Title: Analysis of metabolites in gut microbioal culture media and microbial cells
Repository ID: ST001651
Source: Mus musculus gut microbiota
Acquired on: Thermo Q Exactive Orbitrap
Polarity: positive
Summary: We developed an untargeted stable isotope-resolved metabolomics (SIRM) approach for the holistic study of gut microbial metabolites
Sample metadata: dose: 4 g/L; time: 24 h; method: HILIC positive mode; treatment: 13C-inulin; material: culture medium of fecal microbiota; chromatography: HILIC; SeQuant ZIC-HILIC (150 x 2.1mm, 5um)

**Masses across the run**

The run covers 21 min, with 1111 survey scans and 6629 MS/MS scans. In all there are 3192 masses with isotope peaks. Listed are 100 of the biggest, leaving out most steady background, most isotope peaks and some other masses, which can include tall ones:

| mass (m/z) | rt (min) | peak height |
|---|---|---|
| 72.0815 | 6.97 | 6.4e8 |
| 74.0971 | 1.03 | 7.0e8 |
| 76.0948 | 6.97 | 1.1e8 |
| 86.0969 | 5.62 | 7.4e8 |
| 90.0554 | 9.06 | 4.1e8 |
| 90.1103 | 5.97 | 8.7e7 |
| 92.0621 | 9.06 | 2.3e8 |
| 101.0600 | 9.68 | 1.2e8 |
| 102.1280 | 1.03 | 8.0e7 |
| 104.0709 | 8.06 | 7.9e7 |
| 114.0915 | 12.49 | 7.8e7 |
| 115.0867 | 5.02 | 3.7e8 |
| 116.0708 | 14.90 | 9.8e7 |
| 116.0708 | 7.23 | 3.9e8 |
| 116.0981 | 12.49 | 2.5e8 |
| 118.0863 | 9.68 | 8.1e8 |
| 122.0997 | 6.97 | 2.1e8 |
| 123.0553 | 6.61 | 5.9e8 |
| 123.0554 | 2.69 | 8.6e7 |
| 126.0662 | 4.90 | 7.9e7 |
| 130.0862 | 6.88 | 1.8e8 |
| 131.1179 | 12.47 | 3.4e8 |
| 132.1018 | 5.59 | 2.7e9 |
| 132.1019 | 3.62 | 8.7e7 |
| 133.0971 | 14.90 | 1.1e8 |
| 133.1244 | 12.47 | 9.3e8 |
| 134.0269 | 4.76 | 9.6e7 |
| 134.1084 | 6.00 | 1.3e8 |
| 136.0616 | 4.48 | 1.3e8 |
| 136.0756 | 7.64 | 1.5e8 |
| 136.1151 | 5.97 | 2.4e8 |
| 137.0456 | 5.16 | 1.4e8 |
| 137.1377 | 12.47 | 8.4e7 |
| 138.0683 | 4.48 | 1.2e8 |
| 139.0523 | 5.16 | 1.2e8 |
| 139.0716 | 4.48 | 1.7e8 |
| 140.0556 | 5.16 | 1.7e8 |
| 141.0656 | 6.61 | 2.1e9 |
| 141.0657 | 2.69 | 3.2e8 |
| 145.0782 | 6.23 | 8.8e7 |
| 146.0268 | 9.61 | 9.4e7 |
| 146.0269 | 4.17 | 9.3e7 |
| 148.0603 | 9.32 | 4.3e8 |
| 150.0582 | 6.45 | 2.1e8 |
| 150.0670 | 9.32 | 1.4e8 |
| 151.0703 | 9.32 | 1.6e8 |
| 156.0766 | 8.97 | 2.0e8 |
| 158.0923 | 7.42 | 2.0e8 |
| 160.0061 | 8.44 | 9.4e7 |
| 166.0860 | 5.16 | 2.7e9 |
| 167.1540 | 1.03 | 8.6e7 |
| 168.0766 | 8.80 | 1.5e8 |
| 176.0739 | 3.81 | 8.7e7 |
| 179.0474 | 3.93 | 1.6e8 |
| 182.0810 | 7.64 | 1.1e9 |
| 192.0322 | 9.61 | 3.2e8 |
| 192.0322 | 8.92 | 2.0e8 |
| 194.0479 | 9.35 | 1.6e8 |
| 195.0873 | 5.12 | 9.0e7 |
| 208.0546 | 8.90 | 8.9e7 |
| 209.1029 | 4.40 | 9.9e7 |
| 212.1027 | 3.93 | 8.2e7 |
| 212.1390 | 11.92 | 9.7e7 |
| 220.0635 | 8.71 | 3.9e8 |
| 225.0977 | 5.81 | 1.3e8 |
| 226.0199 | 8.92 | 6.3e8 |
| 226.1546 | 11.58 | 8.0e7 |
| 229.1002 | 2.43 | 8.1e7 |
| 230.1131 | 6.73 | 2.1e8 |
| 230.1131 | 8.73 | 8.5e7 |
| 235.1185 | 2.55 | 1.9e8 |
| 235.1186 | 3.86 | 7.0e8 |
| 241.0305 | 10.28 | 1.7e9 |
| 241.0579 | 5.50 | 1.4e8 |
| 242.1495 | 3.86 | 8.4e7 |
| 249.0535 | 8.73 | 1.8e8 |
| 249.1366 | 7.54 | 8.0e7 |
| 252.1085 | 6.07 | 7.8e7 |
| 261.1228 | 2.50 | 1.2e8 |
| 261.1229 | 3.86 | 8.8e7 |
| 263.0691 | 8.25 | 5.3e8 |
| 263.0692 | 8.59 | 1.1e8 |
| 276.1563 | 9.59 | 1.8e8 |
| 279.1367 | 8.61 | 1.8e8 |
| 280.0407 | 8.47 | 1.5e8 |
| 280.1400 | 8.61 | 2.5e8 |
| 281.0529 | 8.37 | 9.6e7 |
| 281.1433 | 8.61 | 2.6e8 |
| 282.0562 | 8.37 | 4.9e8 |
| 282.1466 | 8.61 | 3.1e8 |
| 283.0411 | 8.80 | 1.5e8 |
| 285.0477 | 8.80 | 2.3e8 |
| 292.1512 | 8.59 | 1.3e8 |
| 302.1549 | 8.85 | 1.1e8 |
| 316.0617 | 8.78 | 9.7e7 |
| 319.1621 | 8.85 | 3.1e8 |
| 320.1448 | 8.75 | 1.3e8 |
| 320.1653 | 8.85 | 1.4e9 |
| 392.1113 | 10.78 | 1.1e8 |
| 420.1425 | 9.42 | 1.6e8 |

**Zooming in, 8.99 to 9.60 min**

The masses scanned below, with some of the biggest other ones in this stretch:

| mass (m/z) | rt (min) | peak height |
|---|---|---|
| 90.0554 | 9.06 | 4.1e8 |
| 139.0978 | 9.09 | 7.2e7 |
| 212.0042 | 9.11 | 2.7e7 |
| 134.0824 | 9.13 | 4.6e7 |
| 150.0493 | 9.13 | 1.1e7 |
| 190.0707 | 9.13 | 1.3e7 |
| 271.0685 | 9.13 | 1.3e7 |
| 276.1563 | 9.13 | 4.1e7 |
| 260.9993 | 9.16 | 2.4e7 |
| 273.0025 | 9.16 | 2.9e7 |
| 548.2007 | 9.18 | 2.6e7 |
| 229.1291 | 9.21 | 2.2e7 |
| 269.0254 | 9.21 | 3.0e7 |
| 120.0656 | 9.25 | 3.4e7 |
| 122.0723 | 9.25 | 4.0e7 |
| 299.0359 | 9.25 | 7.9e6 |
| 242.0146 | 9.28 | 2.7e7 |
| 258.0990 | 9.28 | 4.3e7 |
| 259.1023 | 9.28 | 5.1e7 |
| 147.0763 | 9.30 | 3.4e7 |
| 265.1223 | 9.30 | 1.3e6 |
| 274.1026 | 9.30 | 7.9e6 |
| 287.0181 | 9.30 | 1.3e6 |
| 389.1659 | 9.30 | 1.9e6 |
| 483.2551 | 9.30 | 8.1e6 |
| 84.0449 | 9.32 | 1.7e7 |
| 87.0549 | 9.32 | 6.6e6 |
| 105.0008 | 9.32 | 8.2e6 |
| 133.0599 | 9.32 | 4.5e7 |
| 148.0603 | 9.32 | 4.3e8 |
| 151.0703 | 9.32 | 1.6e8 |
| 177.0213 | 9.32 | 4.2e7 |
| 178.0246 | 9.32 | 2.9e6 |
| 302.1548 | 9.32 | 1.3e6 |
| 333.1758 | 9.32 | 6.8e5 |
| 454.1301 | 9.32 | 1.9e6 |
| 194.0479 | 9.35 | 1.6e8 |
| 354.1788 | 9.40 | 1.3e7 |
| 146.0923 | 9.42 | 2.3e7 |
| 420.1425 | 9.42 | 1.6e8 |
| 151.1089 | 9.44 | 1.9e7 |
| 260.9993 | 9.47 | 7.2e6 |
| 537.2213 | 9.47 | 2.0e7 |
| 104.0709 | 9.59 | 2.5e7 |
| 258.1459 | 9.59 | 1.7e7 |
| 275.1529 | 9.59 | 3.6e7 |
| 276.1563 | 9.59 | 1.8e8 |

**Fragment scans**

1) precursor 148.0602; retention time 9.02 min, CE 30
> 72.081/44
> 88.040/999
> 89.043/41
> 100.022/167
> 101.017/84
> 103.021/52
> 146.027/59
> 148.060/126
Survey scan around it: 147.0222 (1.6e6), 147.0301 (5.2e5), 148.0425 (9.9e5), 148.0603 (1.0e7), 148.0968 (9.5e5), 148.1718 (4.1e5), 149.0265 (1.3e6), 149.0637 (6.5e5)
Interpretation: Ion C5H10NO4+, likely [M+H]+ of C5H9NO4; structure open.
Fragment ions: 148.060 C5H10NO4+ precursor; 88.040 C3H6NO2+ loss of C2H4O2

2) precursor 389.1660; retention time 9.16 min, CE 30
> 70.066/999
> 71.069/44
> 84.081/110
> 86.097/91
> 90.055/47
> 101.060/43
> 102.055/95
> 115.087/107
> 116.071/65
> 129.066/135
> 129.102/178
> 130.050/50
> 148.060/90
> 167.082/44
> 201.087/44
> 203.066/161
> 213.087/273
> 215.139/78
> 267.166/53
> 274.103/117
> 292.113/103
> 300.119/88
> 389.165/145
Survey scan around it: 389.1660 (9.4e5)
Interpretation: Ion C15H25N4O8+, likely [M+H]+ of C15H24N4O8; structure open.
Fragment ions: 389.165 C15H25N4O8+ precursor; 300.119 C12H18N3O6+ loss of C3H7NO2; 292.113 C10H18N3O7+ loss of C5H7NO; 274.103 C10H16N3O6+ loss of C5H9NO2; 215.139 C10H19N2O3+ loss of C5H6N2O5; 213.087 C9H13N2O4+ loss of C6H12N2O4; 203.066 C7H11N2O5+ loss of C8H14N2O3; 201.087 C8H13N2O4+ loss of C7H12N2O4; 167.082 C8H11N2O2+; 148.060 C5H10NO4+; 130.050 C5H8NO3+; 129.102 C6H13N2O+; 129.066 C5H9N2O2+; 116.071 C5H10NO2+; 115.087 C5H11N2O+; 102.055 C4H8NO2+; 101.060 C5H9O2+; 90.055 C3H8NO2+; 86.097 C5H12N+; 84.081 C5H10N+; 70.066 C4H8N+
Possible structures for C15H24N4O8 [M+H]+ (probability): CC(NC(=O)C(CO)NC(=O)C(CC(=O)O)NC(=O)C1CCCN1)C(=O)O (in silico): 12%; none of these: 88%

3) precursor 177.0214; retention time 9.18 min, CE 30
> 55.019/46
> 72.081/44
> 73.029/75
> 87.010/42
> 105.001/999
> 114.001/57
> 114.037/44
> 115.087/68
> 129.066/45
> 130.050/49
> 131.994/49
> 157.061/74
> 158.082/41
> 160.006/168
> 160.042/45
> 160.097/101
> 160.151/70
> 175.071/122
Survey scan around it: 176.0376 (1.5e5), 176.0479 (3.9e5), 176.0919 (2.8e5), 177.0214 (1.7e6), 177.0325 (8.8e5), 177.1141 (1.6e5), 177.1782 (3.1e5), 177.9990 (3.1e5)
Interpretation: Ion formula probably C6H9O4S+. The spectrum may be mixed.
Fragment ions: 105.001 C3H5O2S+ loss of C3H4O2; 73.029 C3H5O2+ loss of C3H4O2S; 55.019 C3H3O+ loss of C3H6O3S

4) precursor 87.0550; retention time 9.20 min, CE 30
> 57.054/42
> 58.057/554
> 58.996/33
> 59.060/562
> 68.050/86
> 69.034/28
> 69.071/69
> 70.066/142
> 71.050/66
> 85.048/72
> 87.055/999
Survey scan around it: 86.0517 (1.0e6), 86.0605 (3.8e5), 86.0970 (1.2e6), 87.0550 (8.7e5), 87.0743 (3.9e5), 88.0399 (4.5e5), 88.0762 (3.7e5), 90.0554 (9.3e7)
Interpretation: Mass differences fit CO to 59.060. By mass alone: 59.060 C2H7N2+. No confident formula. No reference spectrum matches.

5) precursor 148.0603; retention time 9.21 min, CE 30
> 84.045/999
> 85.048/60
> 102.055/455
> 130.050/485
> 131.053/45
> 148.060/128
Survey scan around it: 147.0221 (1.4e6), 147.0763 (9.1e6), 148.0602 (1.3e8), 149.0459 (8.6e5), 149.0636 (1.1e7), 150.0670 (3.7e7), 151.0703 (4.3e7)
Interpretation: Level 2: glutamic acid | C5H9NO4 | [M+H]+ | C(=O)(O)C(N)CCC(=O)O. (Organic acids and derivatives / Carboxylic acids and derivatives).
Fragment ions: 148.060 C5H10NO4+ precursor; 130.050 C5H8NO3+ loss of H2O; 102.055 C4H8NO2+ loss of CH2O2; 84.045 C4H6NO+ loss of CH2O2 + H2O

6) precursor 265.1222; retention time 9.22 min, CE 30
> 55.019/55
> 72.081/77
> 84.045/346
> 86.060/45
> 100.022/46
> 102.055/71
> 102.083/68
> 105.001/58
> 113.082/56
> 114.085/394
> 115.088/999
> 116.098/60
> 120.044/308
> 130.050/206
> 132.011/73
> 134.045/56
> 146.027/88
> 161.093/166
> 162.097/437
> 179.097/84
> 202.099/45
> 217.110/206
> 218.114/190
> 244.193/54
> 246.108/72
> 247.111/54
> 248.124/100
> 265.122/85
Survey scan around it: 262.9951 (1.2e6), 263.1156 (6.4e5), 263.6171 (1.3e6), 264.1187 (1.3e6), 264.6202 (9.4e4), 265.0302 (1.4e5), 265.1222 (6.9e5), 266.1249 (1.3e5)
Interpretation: By mass alone: 130.050 C5H8NO3+, 102.055 C4H8NO2+, 84.045 C4H6NO+, 72.081 C4H10N+. Possible markers: 84.045 (glutamate or glutamine fragment). No confident formula. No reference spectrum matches.

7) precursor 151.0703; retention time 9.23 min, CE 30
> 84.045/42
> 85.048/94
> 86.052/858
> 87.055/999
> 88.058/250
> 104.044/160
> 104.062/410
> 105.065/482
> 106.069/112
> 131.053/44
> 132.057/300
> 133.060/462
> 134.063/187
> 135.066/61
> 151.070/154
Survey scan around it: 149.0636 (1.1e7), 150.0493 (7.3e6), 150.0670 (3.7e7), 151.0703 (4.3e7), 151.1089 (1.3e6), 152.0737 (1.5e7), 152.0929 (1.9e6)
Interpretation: Mass differences fit H2O to 133.060, CH2O2 to 105.065, CH2O2 + H2O to 87.055. By mass alone: 87.055 C3H7N2O+. No confident formula. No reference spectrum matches.

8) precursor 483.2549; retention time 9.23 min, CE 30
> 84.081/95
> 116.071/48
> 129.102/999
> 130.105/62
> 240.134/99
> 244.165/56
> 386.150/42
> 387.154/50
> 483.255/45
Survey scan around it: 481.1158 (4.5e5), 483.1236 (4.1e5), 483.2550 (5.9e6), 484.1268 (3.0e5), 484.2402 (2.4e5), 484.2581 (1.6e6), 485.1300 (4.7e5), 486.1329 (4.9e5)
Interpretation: Ion C21H35N6O7+, likely [M+H]+ of C21H34N6O7; structure open.
Fragment ions: 483.255 C21H35N6O7+ precursor; 244.165 C11H22N3O3+; 240.134 C11H18N3O3+; 129.102 C6H13N2O+; 116.071 C5H10NO2+; 84.081 C5H10N+
Possible structures for C21H34N6O7 [M+H]+ (probability): NCCCCC(NC(=O)C(CCC(N)=O)NC(=O)C1CCC(=O)N1)C(=O)N1CCCC1C(=O)O (in silico): 20%; none of these: 80%

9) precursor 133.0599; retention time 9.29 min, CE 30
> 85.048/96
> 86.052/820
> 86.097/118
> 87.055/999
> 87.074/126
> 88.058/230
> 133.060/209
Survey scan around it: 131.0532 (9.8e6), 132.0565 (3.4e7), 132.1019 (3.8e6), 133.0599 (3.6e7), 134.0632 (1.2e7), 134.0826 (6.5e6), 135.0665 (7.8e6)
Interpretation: Mass differences fit CH2O2 to 87.055. By mass alone: 87.055 C3H7N2O+. No confident formula. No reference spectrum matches.

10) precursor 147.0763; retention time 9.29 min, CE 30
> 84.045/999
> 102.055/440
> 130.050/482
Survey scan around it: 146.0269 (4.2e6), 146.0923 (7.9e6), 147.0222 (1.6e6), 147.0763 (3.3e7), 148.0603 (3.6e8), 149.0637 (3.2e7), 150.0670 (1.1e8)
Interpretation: Glutamine, C5H10N2O3, [M+H]+, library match (level 2). SMILES N=C(O)CCC(N)C(=O)O. (Carboxylic acids and derivatives).
Fragment ions: 130.050 C5H8NO3+ loss of NH3; 102.055 C4H8NO2+ loss of CH3NO; 84.045 C4H6NO+ loss of CH5NO2

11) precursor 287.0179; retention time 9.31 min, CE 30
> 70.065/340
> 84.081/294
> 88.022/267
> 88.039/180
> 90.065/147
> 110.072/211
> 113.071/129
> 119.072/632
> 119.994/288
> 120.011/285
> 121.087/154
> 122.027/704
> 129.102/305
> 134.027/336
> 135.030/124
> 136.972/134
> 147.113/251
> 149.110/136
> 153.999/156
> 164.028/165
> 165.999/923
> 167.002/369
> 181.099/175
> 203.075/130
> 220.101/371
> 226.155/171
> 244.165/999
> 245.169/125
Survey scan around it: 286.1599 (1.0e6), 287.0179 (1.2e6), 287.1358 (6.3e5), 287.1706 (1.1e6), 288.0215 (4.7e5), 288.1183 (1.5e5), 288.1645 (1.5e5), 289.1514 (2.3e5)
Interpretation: By mass alone: 88.039 C3H6NO2+, 84.081 C5H10N+, 70.065 C4H8N+. Possible markers: 84.081 (lysine or pipecolate immonium), 70.065 (proline immonium). No confident formula. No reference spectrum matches. The spectrum may be mixed.

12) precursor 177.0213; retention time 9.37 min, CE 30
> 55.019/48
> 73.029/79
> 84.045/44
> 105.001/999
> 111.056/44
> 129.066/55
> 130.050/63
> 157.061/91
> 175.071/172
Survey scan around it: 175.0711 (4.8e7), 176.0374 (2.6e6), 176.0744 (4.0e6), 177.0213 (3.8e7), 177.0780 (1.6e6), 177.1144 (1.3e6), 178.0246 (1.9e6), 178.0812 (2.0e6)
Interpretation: Ion formula probably C6H9O4S+.
Fragment ions: 105.001 C3H5O2S+ loss of C3H4O2; 73.029 C3H5O2+ loss of C3H4O2S; 55.019 C3H3O+ loss of C3H6O3S

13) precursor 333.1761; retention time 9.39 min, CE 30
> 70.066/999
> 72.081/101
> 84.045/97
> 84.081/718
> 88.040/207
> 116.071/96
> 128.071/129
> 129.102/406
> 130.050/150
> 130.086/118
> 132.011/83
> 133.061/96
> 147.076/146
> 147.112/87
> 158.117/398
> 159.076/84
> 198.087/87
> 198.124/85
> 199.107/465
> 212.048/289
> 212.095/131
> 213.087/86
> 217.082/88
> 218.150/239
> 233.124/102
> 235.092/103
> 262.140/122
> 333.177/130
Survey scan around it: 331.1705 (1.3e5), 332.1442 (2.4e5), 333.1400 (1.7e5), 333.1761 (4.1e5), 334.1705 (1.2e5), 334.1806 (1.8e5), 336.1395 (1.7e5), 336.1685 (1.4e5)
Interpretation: By mass alone: 159.076 C6H11N2O3+, 158.117 C8H16NO2+, 147.112 C6H15N2O2+, 147.076 C5H11N2O3+, 130.086 C6H12NO2+, 130.050 C5H8NO3+, 129.102 C6H13N2O+, 128.071 C6H10NO2+, 116.071 C5H10NO2+, 88.040 C3H6NO2+, 84.081 C5H10N+, 84.045 C4H6NO+, 72.081 C4H10N+, 70.066 C4H8N+. Possible markers: 84.081 (lysine or pipecolate immonium), 70.066 (proline immonium). No confident formula. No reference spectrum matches.

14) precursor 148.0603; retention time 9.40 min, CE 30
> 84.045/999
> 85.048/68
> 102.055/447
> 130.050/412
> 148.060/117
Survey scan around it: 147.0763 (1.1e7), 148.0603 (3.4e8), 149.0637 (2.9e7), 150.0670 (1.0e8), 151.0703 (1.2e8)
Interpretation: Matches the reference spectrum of glutamic acid. Formula C5H9NO4, ion [M+H]+, structure NC(CCC(=O)O)C(=O)O. Compound class: Carboxylic acids and derivatives.
Fragment ions: 148.060 C5H10NO4+ precursor; 130.050 C5H8NO3+ loss of H2O; 102.055 C4H8NO2+ loss of CH2O2; 84.045 C4H6NO+ loss of CH2O2 + H2O

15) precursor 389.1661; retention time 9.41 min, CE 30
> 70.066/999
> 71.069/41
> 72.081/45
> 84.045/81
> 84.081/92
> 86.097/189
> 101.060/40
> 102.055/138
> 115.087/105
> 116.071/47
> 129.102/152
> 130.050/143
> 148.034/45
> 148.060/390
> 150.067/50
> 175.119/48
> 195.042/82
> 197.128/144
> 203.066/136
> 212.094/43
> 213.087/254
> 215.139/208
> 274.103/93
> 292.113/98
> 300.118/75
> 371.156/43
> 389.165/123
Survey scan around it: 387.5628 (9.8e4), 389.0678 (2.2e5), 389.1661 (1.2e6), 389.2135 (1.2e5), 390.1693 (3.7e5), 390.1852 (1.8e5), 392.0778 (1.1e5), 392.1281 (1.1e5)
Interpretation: Ion C15H25N4O8+, likely [M+H]+ of C15H24N4O8; structure open.
Fragment ions: 389.165 C15H25N4O8+ precursor; 371.156 C15H23N4O7+ loss of H2O; 300.118 C12H18N3O6+ loss of C3H7NO2; 292.113 C10H18N3O7+ loss of C5H7NO; 274.103 C10H16N3O6+ loss of C5H9NO2; 215.139 C10H19N2O3+ loss of C5H6N2O5; 213.087 C9H13N2O4+ loss of C6H12N2O4; 203.066 C7H11N2O5+ loss of C8H14N2O3; 197.128 C10H17N2O2+ loss of C5H8N2O6; 175.119 C6H15N4O2+; 148.060 C5H10NO4+; 130.050 C5H8NO3+; 129.102 C6H13N2O+; 116.071 C5H10NO2+; 115.087 C5H11N2O+; 102.055 C4H8NO2+; 101.060 C5H9O2+; 86.097 C5H12N+; 84.081 C5H10N+; 84.045 C4H6NO+; 72.081 C4H10N+; 70.066 C4H8N+
Possible structures for C15H24N4O8 [M+H]+ (probability): CC(NC(=O)C(CO)NC(=O)C(CC(=O)O)NC(=O)C1CCCN1)C(=O)O (in silico): 12%; none of these: 88%

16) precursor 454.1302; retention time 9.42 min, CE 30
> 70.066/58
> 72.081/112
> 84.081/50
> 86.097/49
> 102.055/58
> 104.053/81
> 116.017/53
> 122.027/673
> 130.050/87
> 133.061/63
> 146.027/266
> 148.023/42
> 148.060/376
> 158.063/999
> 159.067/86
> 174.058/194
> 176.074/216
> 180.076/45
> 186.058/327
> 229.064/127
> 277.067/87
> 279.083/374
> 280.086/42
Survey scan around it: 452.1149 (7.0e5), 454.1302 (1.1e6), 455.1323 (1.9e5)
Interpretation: By mass alone: 130.050 C5H8NO3+, 102.055 C4H8NO2+, 84.081 C5H10N+, 72.081 C4H10N+, 70.066 C4H8N+. No confident formula. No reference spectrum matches.

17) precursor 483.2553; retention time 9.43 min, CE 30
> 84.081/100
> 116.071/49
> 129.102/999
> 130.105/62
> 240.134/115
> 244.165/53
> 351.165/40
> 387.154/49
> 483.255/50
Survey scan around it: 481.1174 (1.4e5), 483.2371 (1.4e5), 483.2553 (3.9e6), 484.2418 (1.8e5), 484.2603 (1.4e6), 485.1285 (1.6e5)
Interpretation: Ion C21H35N6O7+, likely [M+H]+ of C21H34N6O7; structure open.
Fragment ions: 483.255 C21H35N6O7+ precursor; 351.165 C16H23N4O5+ loss of C5H12N2O2; 244.165 C11H22N3O3+; 240.134 C11H18N3O3+; 129.102 C6H13N2O+; 116.071 C5H10NO2+; 84.081 C5H10N+
Possible structures for C21H34N6O7 [M+H]+ (probability): NCCCCC(NC(=O)C(CCC(N)=O)NC(=O)C1CCC(=O)N1)C(=O)N1CCCC1C(=O)O (in silico): 20%; none of these: 80%

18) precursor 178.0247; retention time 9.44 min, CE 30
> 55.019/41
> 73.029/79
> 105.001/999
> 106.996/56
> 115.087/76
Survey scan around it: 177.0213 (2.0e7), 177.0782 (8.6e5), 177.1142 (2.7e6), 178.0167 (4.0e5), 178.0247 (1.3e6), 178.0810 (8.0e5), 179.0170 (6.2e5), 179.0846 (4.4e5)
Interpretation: By mass alone: 73.029 C3H5O2+. No confident formula. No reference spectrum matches. The spectrum may be mixed.

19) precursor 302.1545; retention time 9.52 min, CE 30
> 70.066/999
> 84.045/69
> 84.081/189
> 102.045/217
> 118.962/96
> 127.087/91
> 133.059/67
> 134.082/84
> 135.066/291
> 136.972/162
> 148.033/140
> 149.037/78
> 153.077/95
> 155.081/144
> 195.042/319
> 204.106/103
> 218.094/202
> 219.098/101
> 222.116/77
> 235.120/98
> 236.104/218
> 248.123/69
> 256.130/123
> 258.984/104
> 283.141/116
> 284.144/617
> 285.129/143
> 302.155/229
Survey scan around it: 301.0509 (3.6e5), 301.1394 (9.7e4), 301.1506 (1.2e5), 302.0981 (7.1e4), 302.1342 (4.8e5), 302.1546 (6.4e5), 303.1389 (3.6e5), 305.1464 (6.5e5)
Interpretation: Mass differences fit NH3 to 285.129, H2O to 284.144. By mass alone: 127.087 C6H11N2O+, 84.081 C5H10N+, 84.045 C4H6NO+, 70.066 C4H8N+. Possible markers: 84.081 (lysine or pipecolate immonium), 70.066 (proline immonium). No confident formula. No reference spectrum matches.

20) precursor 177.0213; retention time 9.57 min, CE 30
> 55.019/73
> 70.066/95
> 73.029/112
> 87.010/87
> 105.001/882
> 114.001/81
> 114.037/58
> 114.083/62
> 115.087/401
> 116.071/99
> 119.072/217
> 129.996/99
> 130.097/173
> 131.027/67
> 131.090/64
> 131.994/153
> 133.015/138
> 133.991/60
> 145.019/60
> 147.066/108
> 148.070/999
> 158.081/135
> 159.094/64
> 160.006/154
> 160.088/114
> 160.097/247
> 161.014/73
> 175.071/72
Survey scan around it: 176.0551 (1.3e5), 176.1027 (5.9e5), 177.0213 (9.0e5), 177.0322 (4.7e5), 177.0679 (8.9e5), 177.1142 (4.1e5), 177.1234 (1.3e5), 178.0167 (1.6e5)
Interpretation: Ion formula probably C6H9O4S+. This ion alone may not settle the call. Much of the strong signal is not assigned to this ion. The spectrum may be mixed.

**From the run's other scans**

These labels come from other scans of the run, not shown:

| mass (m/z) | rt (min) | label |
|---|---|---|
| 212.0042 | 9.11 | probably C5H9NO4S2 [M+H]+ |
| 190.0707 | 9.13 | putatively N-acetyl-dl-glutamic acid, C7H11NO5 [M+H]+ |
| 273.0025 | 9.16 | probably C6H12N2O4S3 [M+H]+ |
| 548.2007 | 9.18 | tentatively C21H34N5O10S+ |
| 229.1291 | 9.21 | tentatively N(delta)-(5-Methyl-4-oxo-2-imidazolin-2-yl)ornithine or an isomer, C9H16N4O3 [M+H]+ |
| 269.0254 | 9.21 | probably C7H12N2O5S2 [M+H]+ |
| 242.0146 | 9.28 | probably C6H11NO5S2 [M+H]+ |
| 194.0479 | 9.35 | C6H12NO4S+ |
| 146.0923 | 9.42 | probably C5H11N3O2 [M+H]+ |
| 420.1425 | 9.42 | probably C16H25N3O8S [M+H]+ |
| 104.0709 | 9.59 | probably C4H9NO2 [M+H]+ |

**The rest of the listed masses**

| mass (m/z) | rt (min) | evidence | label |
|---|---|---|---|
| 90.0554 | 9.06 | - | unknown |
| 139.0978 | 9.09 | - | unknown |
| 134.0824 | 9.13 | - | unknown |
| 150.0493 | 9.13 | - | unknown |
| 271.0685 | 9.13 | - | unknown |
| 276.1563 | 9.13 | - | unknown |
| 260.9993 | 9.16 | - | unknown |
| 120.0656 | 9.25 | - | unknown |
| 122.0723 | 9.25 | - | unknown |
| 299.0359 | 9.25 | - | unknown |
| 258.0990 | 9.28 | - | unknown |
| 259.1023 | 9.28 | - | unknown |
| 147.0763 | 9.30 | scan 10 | putatively Glutamine, C5H10N2O3 [M+H]+ |
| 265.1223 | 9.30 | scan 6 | unknown |
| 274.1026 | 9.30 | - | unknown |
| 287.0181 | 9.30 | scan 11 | unknown |
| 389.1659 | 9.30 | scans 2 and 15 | probably C15H24N4O8 [M+H]+ |
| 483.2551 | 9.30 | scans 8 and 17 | probably C21H34N6O7 [M+H]+ |
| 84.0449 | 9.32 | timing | probably an in-source fragment of the molecule that gives 147.0763 (putatively Glutamine) |
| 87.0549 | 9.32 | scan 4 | unknown |
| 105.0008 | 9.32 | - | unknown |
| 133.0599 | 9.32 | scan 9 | unknown |
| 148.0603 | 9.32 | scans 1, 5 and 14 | putatively glutamic acid, C5H9NO4 [M+H]+ |
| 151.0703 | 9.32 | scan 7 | unknown |
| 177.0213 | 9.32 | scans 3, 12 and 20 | tentatively C6H9O4S+ (the spectrum may be mixed) |
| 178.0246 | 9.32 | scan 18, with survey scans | probably an isotope peak of 177.0213 |
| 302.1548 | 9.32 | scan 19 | unknown |
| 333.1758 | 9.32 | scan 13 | unknown |
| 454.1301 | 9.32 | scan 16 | unknown |
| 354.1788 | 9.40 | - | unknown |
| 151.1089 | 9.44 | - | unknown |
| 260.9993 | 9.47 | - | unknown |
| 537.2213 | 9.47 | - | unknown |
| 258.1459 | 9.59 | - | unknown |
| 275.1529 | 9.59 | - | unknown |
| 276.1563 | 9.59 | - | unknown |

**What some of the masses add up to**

- At 9.30 min, 2 masses probably come from one molecule, putatively Glutamine (C5H10N2O3): 147.0763 [M+H]+ and 84.0449 fragment.